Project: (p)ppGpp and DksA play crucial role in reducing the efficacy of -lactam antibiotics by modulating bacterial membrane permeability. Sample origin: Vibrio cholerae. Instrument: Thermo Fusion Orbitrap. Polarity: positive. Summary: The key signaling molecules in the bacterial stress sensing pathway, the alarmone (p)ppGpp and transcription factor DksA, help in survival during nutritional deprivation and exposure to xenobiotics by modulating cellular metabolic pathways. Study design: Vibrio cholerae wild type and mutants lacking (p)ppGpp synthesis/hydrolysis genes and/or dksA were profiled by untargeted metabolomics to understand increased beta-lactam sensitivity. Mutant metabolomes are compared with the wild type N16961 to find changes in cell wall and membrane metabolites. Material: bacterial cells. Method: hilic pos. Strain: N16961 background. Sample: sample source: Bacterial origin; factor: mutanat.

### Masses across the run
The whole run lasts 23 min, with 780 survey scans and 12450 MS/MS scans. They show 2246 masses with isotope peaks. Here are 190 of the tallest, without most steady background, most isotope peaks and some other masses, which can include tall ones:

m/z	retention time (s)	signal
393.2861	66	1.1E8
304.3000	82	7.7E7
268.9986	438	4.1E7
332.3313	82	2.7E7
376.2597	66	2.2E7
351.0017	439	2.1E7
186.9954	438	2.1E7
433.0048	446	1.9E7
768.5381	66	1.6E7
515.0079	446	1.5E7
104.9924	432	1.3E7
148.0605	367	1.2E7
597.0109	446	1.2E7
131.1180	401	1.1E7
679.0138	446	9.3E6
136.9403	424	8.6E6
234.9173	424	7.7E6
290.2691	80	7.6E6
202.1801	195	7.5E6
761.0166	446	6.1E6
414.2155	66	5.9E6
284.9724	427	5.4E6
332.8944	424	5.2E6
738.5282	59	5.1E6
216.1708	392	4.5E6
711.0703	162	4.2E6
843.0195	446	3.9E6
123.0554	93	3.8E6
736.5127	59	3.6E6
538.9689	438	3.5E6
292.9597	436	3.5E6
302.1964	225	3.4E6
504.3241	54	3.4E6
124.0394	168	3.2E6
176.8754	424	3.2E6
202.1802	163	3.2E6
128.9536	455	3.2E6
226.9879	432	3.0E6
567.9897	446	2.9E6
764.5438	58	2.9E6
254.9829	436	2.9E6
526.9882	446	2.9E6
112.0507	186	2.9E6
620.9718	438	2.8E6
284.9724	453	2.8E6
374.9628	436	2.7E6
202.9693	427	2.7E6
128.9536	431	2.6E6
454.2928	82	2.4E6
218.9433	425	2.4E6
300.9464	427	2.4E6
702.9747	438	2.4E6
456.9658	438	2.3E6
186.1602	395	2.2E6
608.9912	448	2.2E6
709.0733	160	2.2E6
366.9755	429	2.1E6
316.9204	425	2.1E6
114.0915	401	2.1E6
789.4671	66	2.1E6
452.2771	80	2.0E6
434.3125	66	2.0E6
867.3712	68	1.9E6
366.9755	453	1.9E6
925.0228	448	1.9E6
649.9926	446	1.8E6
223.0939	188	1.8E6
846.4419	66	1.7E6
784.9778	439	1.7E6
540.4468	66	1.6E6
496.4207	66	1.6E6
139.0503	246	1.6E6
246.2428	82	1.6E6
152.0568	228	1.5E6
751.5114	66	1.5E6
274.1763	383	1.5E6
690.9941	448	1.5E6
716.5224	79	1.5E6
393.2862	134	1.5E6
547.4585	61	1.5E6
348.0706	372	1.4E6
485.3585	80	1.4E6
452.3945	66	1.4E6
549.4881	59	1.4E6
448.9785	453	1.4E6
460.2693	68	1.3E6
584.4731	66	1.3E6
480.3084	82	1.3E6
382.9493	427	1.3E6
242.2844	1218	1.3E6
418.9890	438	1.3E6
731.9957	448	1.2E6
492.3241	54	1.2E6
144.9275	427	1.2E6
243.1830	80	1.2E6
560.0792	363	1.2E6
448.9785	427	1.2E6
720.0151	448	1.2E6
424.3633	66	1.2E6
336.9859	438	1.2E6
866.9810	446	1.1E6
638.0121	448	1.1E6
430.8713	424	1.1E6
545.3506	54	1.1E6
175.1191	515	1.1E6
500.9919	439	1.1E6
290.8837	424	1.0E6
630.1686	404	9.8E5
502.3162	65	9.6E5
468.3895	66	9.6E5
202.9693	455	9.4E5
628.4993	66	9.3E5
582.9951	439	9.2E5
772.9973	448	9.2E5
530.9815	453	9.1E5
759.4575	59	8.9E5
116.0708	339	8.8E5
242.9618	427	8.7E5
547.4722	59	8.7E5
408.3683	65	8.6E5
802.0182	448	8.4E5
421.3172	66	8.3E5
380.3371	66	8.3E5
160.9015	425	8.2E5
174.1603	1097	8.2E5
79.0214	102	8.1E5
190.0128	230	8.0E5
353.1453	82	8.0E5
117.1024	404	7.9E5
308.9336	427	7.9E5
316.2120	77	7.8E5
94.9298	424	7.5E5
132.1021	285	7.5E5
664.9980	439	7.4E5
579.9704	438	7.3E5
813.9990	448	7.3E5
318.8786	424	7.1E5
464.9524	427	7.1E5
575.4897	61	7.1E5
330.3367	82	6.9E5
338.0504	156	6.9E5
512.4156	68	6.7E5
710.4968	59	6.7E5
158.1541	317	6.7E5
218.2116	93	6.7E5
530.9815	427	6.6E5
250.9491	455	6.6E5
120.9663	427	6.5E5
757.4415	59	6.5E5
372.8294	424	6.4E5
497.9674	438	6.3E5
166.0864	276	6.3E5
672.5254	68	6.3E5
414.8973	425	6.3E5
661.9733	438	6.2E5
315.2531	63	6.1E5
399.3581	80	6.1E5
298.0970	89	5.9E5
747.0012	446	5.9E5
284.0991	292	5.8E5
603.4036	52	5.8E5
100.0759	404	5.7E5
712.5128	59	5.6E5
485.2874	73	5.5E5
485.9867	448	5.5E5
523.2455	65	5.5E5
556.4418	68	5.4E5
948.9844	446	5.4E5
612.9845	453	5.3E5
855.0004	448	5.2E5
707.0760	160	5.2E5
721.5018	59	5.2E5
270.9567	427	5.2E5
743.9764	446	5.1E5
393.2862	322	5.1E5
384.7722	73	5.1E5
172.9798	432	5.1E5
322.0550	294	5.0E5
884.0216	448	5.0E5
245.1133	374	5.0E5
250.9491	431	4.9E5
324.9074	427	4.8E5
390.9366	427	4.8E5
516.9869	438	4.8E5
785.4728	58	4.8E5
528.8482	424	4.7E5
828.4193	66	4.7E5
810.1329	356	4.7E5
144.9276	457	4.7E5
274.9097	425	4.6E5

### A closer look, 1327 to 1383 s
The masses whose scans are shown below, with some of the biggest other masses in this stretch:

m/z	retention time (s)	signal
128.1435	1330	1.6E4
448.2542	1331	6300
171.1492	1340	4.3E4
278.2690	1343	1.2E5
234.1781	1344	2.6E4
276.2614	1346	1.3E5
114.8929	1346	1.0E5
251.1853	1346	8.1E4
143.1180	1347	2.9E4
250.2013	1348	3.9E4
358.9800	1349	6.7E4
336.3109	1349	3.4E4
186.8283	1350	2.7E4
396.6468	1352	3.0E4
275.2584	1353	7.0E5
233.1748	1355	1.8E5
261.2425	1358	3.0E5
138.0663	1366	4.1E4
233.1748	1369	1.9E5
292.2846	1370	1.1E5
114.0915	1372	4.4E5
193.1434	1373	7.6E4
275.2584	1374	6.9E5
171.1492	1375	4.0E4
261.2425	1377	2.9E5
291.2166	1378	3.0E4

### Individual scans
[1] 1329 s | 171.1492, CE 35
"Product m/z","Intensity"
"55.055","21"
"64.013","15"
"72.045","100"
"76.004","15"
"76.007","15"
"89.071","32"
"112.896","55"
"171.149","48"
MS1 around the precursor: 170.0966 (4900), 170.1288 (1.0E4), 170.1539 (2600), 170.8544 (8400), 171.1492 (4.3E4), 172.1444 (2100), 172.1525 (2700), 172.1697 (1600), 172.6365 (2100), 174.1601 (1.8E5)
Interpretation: Ion C9H19N2O+, likely [M+H]+ of C9H18N2O; structure open.
Assigned peaks: 55.055: C4H7+ | 72.045: C3H6NO+ | 89.071: C3H9N2O+ | 171.149: precursor
Chance of each structure for C9H18N2O [M+H]+: 25% 3-Cyclohexyl-1,1-dimethylurea, CN(C)C(=O)NC1CCCCC1 | 75% other

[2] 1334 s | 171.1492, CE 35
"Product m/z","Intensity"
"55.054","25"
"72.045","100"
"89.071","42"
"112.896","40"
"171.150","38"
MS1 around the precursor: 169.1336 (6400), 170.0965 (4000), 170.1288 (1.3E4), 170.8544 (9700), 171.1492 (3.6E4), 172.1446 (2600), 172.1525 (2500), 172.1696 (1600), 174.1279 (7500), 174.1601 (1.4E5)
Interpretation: Ion C9H19N2O+, likely [M+H]+ of C9H18N2O; structure open.
Assigned peaks: 55.054: C4H7+ | 72.045: C3H6NO+ | 89.071: C3H9N2O+ | 171.150: precursor
Chance of each structure for C9H18N2O [M+H]+: 25% 3-Cyclohexyl-1,1-dimethylurea, CN(C)C(=O)NC1CCCCC1 | 75% other

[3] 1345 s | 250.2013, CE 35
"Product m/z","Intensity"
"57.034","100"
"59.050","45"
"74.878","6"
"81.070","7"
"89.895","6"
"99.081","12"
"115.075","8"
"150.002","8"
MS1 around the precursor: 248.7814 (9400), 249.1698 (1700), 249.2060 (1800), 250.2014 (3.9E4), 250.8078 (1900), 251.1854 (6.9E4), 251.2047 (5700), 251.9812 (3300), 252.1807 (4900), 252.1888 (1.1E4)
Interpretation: Tentative composition C12H28NO4+.
Assigned peaks: 57.034: C3H5O+ | 59.050: C3H7O+ | 81.070: C6H9+ | 99.081: C6H11O+ | 115.075: C6H11O2+
Chance of each structure for C12H24O4 [M+NH4]+: 31% C=CCOCC(C)OCC(C)OCC(C)O | 5% 2-[2-(2-prop-2-enoxypropoxy)propoxy]propan-1-ol, C=CCOC(C)COC(C)COC(C)CO | 64% other

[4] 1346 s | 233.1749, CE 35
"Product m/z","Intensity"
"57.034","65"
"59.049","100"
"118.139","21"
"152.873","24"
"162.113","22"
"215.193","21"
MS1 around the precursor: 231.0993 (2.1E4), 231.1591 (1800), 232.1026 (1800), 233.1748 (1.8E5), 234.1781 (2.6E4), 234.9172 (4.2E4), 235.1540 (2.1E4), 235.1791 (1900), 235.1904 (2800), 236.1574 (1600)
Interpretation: Tentative composition C12H25O4+.
Assigned peaks: 57.034: C3H5O+ | 59.049: C3H7O+
Chance of each structure: 10% Tetrapropylene glycol, CC(O)COC(C)COC(C)COC(C)CO as [M+H-H2O]+ | 8% CCC(=O)OCCCOCCCOC(C)C as [M+H]+ (in silico) | 82% other

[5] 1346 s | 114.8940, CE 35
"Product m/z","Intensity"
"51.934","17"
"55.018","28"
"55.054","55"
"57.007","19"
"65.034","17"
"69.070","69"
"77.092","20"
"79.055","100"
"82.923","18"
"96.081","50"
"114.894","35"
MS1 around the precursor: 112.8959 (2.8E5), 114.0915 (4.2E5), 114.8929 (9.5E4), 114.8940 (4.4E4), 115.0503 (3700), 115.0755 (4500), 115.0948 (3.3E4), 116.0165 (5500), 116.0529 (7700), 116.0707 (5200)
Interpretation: Formula: undetermined. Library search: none.

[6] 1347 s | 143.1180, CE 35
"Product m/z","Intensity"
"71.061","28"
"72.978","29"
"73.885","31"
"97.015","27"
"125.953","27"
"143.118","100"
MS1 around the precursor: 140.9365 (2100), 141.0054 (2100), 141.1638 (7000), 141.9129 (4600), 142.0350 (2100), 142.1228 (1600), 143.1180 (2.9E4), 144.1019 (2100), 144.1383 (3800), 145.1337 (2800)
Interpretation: Ion C7H15N2O+, likely [M+H]+ of C7H14N2O; structure open.

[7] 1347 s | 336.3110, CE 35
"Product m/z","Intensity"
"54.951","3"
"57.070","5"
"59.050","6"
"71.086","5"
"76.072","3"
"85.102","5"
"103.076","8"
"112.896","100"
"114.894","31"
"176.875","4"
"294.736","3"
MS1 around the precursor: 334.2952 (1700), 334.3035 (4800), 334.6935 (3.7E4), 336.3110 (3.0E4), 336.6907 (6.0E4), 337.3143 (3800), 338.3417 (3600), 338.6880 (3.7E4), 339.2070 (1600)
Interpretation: Tentative composition C18H42NO4+. Much of the strong signal is not assigned to this ion. The spectrum may be mixed.

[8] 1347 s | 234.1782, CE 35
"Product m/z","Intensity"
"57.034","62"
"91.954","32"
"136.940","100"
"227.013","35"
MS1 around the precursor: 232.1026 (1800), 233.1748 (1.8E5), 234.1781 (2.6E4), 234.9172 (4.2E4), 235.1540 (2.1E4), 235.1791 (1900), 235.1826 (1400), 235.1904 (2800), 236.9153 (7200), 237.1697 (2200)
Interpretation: Composition C12H25O4+; not identified further. What was isolated is the M+1 isotope of that ion. The spectrum may be mixed.

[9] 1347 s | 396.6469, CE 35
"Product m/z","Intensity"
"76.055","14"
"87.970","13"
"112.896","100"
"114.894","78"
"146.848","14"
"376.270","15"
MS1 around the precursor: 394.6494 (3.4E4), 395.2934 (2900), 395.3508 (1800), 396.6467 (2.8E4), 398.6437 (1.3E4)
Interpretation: Likely inorganic or metal-containing ion.

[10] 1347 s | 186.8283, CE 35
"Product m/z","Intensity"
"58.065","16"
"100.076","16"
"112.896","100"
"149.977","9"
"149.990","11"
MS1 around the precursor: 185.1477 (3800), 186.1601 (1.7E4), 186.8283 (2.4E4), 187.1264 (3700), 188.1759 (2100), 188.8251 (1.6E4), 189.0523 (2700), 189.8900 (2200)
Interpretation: Likely inorganic or metal-containing ion. This scan alone may not settle the call.

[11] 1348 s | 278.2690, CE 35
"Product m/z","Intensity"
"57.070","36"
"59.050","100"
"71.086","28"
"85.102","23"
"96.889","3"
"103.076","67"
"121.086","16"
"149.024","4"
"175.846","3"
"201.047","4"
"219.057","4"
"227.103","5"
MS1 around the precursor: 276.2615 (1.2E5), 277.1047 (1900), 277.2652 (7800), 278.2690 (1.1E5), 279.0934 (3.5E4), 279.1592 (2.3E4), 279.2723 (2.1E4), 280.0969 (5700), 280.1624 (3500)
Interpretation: [M+NH4]+ of C15H32O3; a weak lead is 1-[2-(2-methoxyethoxy)ethoxy]decane, CCCCCCCCCCOCCOCCOC or something close to it. Likely class: Organooxygen compounds.
Assigned peaks: 57.070: C4H9+ | 59.050: C3H7O+ | 71.086: C5H11+ | 85.102: C6H13+ | 103.076: C5H11O2+ | 121.086: C5H13O3+

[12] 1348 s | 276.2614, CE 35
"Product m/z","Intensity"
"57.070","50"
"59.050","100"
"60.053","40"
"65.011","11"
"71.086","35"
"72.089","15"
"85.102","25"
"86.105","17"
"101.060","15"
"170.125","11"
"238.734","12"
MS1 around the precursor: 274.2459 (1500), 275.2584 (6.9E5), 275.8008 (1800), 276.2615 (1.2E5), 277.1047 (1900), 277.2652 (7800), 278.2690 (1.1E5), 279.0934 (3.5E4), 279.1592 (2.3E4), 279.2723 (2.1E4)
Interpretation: Ion C16H35O3+, likely [M+H]+ of C16H34O3; structure open. What was isolated is the M+1 isotope of that ion.

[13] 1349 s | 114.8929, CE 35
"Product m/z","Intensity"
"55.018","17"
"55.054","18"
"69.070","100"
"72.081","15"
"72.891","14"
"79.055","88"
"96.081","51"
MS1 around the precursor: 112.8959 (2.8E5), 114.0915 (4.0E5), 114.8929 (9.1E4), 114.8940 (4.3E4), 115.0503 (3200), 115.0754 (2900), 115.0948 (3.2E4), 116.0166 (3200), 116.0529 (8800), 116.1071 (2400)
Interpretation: Formula: undetermined. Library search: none.

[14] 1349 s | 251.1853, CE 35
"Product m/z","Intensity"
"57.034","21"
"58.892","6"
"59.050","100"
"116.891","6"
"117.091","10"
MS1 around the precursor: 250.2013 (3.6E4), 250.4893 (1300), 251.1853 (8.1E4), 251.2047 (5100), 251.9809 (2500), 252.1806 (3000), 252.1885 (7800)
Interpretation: [M+H]+ of C12H26O5; best candidate, uncertain: Tetrapropylene glycol, CC(O)COC(C)COC(C)COC(C)CO. Likely class: Organooxygen compounds.
Assigned peaks: 57.034: C3H5O+ | 59.050: C3H7O+ | 117.091: C6H13O2+
Chance of each structure for C12H26O5 [M+H]+: 52% Tetrapropylene glycol, CC(O)COC(C)COC(C)COC(C)CO | 6% CC(O)COC(C)COCC(C)OCC(C)O | 5% 1-[2-[2-(2-hydroxypropoxy)propoxy]propoxy]propan-2-ol, CC(O)COCC(C)OCC(C)OCC(C)O | 5% CC(O)COCC(C)OC(C)COCC(C)O | 5% 3-[3-[3-(3-hydroxypropoxy)propoxy]propoxy]propan-1-ol, OCCCOCCCOCCCOCCCO | 27% other

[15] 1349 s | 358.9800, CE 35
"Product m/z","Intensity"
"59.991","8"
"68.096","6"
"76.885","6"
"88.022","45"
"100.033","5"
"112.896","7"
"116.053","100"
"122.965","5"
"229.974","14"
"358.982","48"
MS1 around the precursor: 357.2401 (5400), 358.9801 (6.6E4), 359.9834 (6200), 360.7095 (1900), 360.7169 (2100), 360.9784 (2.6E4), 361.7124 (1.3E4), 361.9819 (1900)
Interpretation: Reads as aluminium adduct ion (AlC15H8O7S+).

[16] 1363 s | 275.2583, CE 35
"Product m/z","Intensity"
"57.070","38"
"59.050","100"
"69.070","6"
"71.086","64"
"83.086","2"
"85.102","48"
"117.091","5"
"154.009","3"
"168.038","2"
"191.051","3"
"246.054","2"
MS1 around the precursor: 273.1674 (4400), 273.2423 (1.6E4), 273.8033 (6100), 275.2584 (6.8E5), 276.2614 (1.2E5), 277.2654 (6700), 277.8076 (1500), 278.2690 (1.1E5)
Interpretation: Ion C16H35O3+, likely [M+H]+ of C16H34O3; structure open.
Assigned peaks: 57.070: C4H9+ | 59.050: C3H7O+ | 69.070: C5H9+ | 71.086: C5H11+ | 85.102: C6H13+ | 117.091: C6H13O2+
Chance of each structure for C16H34O3 [M+H]+: 11% 1-(1-decoxypropan-2-yloxy)propan-2-ol, CCCCCCCCCCOCC(C)OCC(C)O | 8% CC(C)CCCC(C)CCOCC(C)OCC(C)O (in silico) | 81% other

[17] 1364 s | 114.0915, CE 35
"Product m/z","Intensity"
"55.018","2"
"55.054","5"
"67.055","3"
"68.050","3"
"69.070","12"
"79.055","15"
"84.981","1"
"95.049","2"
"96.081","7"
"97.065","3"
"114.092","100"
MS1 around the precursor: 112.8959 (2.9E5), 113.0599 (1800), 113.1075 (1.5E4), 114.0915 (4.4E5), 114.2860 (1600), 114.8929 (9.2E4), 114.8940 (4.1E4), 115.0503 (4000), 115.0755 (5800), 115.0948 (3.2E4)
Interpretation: Composition C6H12NO+; not identified further.
Assigned peaks: 55.018: C3H3O+ | 55.054: C4H7+ | 67.055: C5H7+ | 68.050: C4H6N+ | 69.070: C5H9+ | 79.055: C6H7+ | 96.081: C6H10N+ | 97.065: C6H9O+ | 114.092: precursor

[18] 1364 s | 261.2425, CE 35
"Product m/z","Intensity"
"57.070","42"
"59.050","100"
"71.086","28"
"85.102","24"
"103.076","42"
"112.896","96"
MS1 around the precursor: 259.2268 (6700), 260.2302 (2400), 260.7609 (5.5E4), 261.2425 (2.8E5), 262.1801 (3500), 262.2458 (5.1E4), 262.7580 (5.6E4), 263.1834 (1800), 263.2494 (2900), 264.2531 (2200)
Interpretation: Ion C15H33O3+, likely [M+H]+ of C15H32O3; structure open. Likely class: Organooxygen compounds.
Assigned peaks: 57.070: C4H9+ | 59.050: C3H7O+ | 71.086: C5H11+ | 85.102: C6H13+ | 103.076: C5H11O2+
Chance of each structure for C15H32O3 [M+H]+: 45% 1-[2-(2-methoxyethoxy)ethoxy]decane, CCCCCCCCCCOCCOCCOC | 55% other

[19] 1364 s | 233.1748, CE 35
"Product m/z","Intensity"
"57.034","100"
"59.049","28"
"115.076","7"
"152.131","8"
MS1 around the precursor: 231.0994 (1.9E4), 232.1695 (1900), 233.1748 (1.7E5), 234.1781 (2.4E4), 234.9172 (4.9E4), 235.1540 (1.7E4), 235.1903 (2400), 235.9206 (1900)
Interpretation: Ion C12H25O4+, likely [M+H]+ of C12H24O4; structure open.
Assigned peaks: 57.034: C3H5O+ | 59.049: C3H7O+ | 115.076: C6H11O2+

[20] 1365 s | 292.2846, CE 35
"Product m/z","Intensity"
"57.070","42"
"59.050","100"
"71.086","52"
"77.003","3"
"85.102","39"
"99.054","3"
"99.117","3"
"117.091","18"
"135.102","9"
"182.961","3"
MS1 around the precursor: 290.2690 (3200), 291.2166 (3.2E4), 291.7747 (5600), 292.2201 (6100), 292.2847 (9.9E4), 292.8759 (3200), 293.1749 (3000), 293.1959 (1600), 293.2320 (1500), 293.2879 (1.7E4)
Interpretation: Ion C16H38NO3+, likely [M+NH4]+ of C16H34O3; structure open.
Assigned peaks: 57.070: C4H9+ | 59.050: C3H7O+ | 71.086: C5H11+ | 85.102: C6H13+ | 117.091: C6H13O2+ | 135.102: C6H15O3+

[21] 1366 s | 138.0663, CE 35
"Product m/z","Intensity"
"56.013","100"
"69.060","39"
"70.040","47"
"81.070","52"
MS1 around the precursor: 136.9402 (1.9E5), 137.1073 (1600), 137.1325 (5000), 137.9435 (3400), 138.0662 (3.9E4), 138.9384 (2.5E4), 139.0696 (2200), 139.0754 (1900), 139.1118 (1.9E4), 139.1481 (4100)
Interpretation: Composition C6H8N3O+; not identified further.
Assigned peaks: 56.013: C2H2NO+
Chance of each structure for C6H7N3O [M+H]+: 10% 3-(1,2,4-triazol-1-yl)but-2-enal, CC(=CC=O)n1cncn1 | 90% other

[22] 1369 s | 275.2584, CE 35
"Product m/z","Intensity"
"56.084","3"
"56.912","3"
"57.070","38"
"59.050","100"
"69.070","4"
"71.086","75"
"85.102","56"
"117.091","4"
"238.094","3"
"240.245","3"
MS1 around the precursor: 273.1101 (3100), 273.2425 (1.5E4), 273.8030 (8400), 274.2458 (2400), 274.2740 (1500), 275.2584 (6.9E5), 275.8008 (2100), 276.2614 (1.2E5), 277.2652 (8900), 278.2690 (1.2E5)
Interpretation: Ion C16H35O3+, likely [M+H]+ of C16H34O3; structure open.
Assigned peaks: 57.070: C4H9+ | 59.050: C3H7O+ | 71.086: C5H11+ | 85.102: C6H13+ | 117.091: C6H13O2+
Chance of each structure for C16H34O3 [M+H]+: 11% 1-(1-decoxypropan-2-yloxy)propan-2-ol, CCCCCCCCCCOCC(C)OCC(C)O | 8% CC(C)CCCC(C)CCOCC(C)OCC(C)O (in silico) | 81% other

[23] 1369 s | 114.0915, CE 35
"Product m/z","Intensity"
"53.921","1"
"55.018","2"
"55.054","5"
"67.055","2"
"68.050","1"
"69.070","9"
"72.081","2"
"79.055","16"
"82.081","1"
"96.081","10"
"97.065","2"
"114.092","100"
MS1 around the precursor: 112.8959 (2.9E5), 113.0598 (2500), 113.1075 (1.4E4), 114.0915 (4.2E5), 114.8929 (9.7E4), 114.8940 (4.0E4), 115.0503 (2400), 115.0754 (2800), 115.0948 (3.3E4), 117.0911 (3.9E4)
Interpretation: Composition C6H12NO+; not identified further.
Assigned peaks: 55.018: C3H3O+ | 55.054: C4H7+ | 67.055: C5H7+ | 68.050: C4H6N+ | 69.070: C5H9+ | 72.081: C4H10N+ | 79.055: C6H7+ | 96.081: C6H10N+ | 97.065: C6H9O+ | 114.092: precursor

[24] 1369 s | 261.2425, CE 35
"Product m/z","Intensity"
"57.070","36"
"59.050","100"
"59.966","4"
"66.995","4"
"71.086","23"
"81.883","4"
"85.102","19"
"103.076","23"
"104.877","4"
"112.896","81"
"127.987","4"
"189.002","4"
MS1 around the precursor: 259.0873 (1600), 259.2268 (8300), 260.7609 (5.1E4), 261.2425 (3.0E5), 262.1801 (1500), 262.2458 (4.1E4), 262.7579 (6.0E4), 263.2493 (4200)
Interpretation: Ion C15H33O3+, likely [M+H]+ of C15H32O3; structure open. Likely class: Organooxygen compounds.
Assigned peaks: 57.070: C4H9+ | 59.050: C3H7O+ | 71.086: C5H11+ | 85.102: C6H13+ | 103.076: C5H11O2+
Chance of each structure for C15H32O3 [M+H]+: 45% 1-[2-(2-methoxyethoxy)ethoxy]decane, CCCCCCCCCCOCCOCCOC | 55% other

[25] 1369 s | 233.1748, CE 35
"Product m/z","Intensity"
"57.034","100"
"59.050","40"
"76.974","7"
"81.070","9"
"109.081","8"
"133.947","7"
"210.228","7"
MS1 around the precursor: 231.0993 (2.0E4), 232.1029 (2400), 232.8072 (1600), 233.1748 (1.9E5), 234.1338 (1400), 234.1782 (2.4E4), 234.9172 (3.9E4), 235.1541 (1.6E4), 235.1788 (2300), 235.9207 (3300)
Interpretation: Composition C12H25O4+; not identified further.
Assigned peaks: 57.034: C3H5O+ | 59.050: C3H7O+ | 81.070: C6H9+
Chance of each structure: 5% C=CCOCC(C)OCC(C)OCC(C)O as [M+H]+ | 5% Tetrapropylene glycol, CC(O)COC(C)COC(C)COC(C)CO as [M+H-H2O]+ | 90% other

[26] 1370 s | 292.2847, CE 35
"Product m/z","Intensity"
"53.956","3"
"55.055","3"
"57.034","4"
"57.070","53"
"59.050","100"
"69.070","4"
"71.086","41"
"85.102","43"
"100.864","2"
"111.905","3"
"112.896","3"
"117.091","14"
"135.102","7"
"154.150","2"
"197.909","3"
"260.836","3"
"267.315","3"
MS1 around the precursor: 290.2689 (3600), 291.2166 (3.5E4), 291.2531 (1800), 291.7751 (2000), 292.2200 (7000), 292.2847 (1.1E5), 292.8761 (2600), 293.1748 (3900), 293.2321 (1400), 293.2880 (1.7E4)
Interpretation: Ion C16H38NO3+, likely [M+NH4]+ of C16H34O3; structure open.
Assigned peaks: 57.034: C3H5O+ | 57.070: C4H9+ | 59.050: C3H7O+ | 69.070: C5H9+ | 71.086: C5H11+ | 85.102: C6H13+ | 117.091: C6H13O2+ | 135.102: C6H15O3+

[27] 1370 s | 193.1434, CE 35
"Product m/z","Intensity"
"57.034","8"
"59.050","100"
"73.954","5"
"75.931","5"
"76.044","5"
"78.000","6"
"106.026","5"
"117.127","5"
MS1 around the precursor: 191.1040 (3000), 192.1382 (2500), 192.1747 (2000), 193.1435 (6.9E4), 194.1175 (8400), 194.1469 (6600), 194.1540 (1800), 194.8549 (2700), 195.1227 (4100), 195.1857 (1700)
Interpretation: Composition C9H21O4+; not identified further.
Assigned peaks: 57.034: C3H5O+ | 59.050: C3H7O+
Chance of each structure for C9H20O4 [M+H]+: 20% 2-[2-(2-hydroxypropoxy)propoxy]propan-1-ol, CC(O)COC(C)COC(C)CO | 4% CC(CO)OCCCOCCCO (in silico) | 3% CCOCCC(OCC)OCCO (in silico) | 73% other

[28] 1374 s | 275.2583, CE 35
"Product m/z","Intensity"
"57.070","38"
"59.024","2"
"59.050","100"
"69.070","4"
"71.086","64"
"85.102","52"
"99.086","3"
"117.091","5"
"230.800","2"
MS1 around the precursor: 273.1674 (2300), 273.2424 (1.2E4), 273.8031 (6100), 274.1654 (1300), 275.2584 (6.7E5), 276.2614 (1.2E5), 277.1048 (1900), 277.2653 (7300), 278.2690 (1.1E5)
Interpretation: Ion C16H35O3+, likely [M+H]+ of C16H34O3; structure open.
Assigned peaks: 57.070: C4H9+ | 59.050: C3H7O+ | 71.086: C5H11+ | 85.102: C6H13+ | 117.091: C6H13O2+
Chance of each structure for C16H34O3 [M+H]+: 11% 1-(1-decoxypropan-2-yloxy)propan-2-ol, CCCCCCCCCCOCC(C)OCC(C)O | 8% CC(C)CCCC(C)CCOCC(C)OCC(C)O (in silico) | 81% other

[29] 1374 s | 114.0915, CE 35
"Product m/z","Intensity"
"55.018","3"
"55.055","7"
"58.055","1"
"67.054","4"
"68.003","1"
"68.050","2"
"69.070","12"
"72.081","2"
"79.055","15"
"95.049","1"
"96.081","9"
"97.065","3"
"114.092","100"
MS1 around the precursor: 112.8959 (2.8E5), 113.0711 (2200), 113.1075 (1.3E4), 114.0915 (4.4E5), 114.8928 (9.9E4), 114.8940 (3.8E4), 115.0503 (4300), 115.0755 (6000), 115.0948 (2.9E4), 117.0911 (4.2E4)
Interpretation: Composition C6H12NO+; not identified further.
Assigned peaks: 55.018: C3H3O+ | 55.055: C4H7+ | 67.054: C5H7+ | 68.050: C4H6N+ | 69.070: C5H9+ | 72.081: C4H10N+ | 79.055: C6H7+ | 96.081: C6H10N+ | 97.065: C6H9O+ | 114.092: precursor

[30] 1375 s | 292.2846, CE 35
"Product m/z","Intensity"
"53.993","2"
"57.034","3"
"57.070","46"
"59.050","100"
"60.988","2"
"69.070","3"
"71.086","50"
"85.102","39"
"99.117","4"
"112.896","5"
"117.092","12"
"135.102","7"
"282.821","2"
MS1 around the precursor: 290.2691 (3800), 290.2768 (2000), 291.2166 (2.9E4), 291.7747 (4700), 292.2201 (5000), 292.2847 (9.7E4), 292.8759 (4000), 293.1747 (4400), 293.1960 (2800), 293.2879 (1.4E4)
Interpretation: Ion C16H38NO3+, likely [M+NH4]+ of C16H34O3; structure open.
Assigned peaks: 57.070: C4H9+ | 59.050: C3H7O+ | 71.086: C5H11+ | 85.102: C6H13+ | 117.092: C6H13O2+ | 135.102: C6H15O3+

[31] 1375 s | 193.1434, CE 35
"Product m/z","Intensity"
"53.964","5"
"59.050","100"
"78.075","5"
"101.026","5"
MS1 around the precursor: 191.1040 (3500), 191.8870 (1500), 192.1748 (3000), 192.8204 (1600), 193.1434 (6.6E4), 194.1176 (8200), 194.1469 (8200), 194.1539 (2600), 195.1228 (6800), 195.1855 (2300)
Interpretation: Composition C9H21O4+; not identified further.
Assigned peaks: 59.050: C3H7O+

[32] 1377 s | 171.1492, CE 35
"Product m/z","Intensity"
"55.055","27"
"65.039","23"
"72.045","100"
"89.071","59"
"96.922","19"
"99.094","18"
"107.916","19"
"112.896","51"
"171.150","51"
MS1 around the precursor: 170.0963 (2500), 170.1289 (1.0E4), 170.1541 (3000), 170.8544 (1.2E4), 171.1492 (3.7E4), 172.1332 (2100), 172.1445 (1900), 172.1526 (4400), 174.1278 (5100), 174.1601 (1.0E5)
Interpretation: Ion C9H19N2O+, likely [M+H]+ of C9H18N2O; structure open.
Assigned peaks: 55.055: C4H7+ | 65.039: C5H5+ | 72.045: C3H6NO+ | 89.071: C3H9N2O+ | 171.150: precursor
Chance of each structure for C9H18N2O [M+H]+: 25% 3-Cyclohexyl-1,1-dimethylurea, CN(C)C(=O)NC1CCCCC1 | 75% other

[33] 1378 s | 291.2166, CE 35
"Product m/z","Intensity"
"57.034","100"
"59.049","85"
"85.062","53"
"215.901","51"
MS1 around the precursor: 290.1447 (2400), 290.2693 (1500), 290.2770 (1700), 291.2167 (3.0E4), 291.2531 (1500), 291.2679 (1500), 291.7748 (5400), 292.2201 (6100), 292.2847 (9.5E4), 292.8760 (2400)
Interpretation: Composition C15H31O5+; not identified further.
Assigned peaks: 57.034: C3H5O+ | 59.049: C3H7O+
Chance of each structure for C15H30O5 [M+H]+: 8% 2-[2-[2-(2-prop-2-enoxypropoxy)propoxy]propoxy]propan-1-ol, C=CCOC(C)COC(C)COC(C)COC(C)CO | 4% 1,7-bis(2-methoxyethoxy)-3,5-dimethylheptan-4-one, COCCOCCC(C)C(=O)C(C)CCOCCOC | 88% other

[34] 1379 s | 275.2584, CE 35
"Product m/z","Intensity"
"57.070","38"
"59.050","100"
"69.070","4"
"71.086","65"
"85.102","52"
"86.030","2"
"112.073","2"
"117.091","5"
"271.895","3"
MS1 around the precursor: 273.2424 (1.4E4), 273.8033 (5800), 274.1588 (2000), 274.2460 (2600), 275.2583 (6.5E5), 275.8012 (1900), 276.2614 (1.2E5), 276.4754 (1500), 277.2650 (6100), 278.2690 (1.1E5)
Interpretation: Ion C16H35O3+, likely [M+H]+ of C16H34O3; structure open.
Assigned peaks: 57.070: C4H9+ | 59.050: C3H7O+ | 69.070: C5H9+ | 71.086: C5H11+ | 85.102: C6H13+ | 117.091: C6H13O2+
Chance of each structure for C16H34O3 [M+H]+: 11% 1-(1-decoxypropan-2-yloxy)propan-2-ol, CCCCCCCCCCOCC(C)OCC(C)O | 8% CC(C)CCCC(C)CCOCC(C)OCC(C)O (in silico) | 81% other

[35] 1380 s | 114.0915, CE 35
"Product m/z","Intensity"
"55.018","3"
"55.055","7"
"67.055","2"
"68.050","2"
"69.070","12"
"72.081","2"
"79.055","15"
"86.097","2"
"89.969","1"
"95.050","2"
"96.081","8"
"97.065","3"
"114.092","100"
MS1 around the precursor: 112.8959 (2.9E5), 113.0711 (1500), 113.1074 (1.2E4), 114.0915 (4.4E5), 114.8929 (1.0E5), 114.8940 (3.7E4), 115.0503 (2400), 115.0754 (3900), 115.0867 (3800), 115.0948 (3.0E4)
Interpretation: Composition C6H12NO+; not identified further.
Assigned peaks: 55.018: C3H3O+ | 55.055: C4H7+ | 67.055: C5H7+ | 68.050: C4H6N+ | 69.070: C5H9+ | 72.081: C4H10N+ | 79.055: C6H7+ | 86.097: C5H12N+ | 96.081: C6H10N+ | 97.065: C6H9O+ | 114.092: precursor

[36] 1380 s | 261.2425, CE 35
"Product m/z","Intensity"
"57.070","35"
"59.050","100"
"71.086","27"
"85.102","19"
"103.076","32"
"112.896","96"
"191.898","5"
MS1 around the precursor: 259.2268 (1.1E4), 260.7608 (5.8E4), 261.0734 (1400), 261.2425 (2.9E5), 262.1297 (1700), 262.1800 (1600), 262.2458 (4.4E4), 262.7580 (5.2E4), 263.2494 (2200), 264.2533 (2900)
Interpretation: Ion C15H33O3+, likely [M+H]+ of C15H32O3; structure open. Likely class: Organooxygen compounds.
Assigned peaks: 57.070: C4H9+ | 59.050: C3H7O+ | 71.086: C5H11+ | 85.102: C6H13+ | 103.076: C5H11O2+
Chance of each structure for C15H32O3 [M+H]+: 45% 1-[2-(2-methoxyethoxy)ethoxy]decane, CCCCCCCCCCOCCOCCOC | 55% other

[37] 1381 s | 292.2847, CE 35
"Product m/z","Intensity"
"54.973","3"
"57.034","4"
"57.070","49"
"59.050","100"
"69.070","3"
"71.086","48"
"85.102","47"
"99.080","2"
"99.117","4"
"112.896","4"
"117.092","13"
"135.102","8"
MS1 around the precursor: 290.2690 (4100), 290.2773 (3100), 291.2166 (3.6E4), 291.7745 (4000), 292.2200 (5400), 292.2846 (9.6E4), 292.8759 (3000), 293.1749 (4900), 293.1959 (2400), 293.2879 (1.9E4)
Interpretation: Ion C16H38NO3+, likely [M+NH4]+ of C16H34O3; structure open.
Assigned peaks: 57.034: C3H5O+ | 57.070: C4H9+ | 59.050: C3H7O+ | 71.086: C5H11+ | 85.102: C6H13+ | 117.092: C6H13O2+ | 135.102: C6H15O3+

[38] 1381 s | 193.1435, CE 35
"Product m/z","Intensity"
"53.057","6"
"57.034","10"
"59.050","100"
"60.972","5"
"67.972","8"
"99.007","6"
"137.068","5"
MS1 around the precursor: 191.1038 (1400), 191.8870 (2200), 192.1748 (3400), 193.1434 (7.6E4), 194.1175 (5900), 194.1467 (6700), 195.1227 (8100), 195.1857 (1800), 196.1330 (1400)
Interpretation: Composition C9H21O4+; not identified further.
Assigned peaks: 57.034: C3H5O+ | 59.050: C3H7O+
Chance of each structure for C9H20O4 [M+H]+: 22% 2-[2-(2-hydroxypropoxy)propoxy]propan-1-ol, CC(O)COC(C)COC(C)CO | 4% CC(CO)OCCCOCCCO (in silico) | 74% other

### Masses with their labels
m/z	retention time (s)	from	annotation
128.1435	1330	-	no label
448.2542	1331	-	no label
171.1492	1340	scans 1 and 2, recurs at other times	probably C9H18N2O [M+H]+ (perhaps background, or a peak's tail)
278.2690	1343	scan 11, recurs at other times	tentatively 1-[2-(2-methoxyethoxy)ethoxy]decane or an isomer, C15H32O3 [M+NH4]+, usually a lab contaminant (perhaps background, or a peak's tail)
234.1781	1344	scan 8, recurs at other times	perhaps an isotope peak of C12H25O4+ (perhaps background, or a peak's tail)
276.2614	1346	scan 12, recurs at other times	perhaps an isotope peak of C16H35O3+ (perhaps background, or a peak's tail)
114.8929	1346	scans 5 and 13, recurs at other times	no label (perhaps background, or a peak's tail)
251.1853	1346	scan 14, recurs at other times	tentatively Tetrapropylene glycol, C12H26O5 [M+H]+, usually a lab contaminant (perhaps background, or a peak's tail)
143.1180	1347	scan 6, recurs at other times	probably C7H14N2O [M+H]+ (perhaps background, or a peak's tail)
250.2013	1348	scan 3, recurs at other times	tentatively C12H28NO4+ (perhaps background, or a peak's tail)
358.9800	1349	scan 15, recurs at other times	probably an aluminium adduct ion (perhaps background, or a peak's tail)
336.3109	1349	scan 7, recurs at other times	tentatively C18H42NO4+ (the spectrum may be mixed) (perhaps background, or a peak's tail)
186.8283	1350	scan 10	probably an inorganic or metal-containing ion
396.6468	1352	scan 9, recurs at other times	probably an inorganic or metal-containing ion (perhaps background, or a peak's tail)
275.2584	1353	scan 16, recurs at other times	probably C16H34O3 [M+H]+ (perhaps background, or a peak's tail)
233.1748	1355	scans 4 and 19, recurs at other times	probably C12H24O4 [M+H]+ (perhaps background, or a peak's tail)
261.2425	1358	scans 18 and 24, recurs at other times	probably C15H32O3 [M+H]+ (perhaps background, or a peak's tail)
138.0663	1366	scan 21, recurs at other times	C6H8N3O+ (perhaps background, or a peak's tail)
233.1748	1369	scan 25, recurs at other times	C12H25O4+ (perhaps background, or a peak's tail)
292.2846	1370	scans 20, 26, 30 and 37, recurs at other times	probably C16H34O3 [M+NH4]+ (perhaps background, or a peak's tail)
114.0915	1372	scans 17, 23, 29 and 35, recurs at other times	C6H12NO+ (perhaps background, or a peak's tail)
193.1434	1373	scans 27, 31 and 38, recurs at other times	C9H21O4+ (perhaps background, or a peak's tail)
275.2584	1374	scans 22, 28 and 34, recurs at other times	probably C16H34O3 [M+H]+ (perhaps background, or a peak's tail)
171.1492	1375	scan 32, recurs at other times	probably C9H18N2O [M+H]+ (perhaps background, or a peak's tail)
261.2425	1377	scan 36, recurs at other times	probably C15H32O3 [M+H]+ (perhaps background, or a peak's tail)
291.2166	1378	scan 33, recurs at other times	C15H31O5+ (perhaps background, or a peak's tail)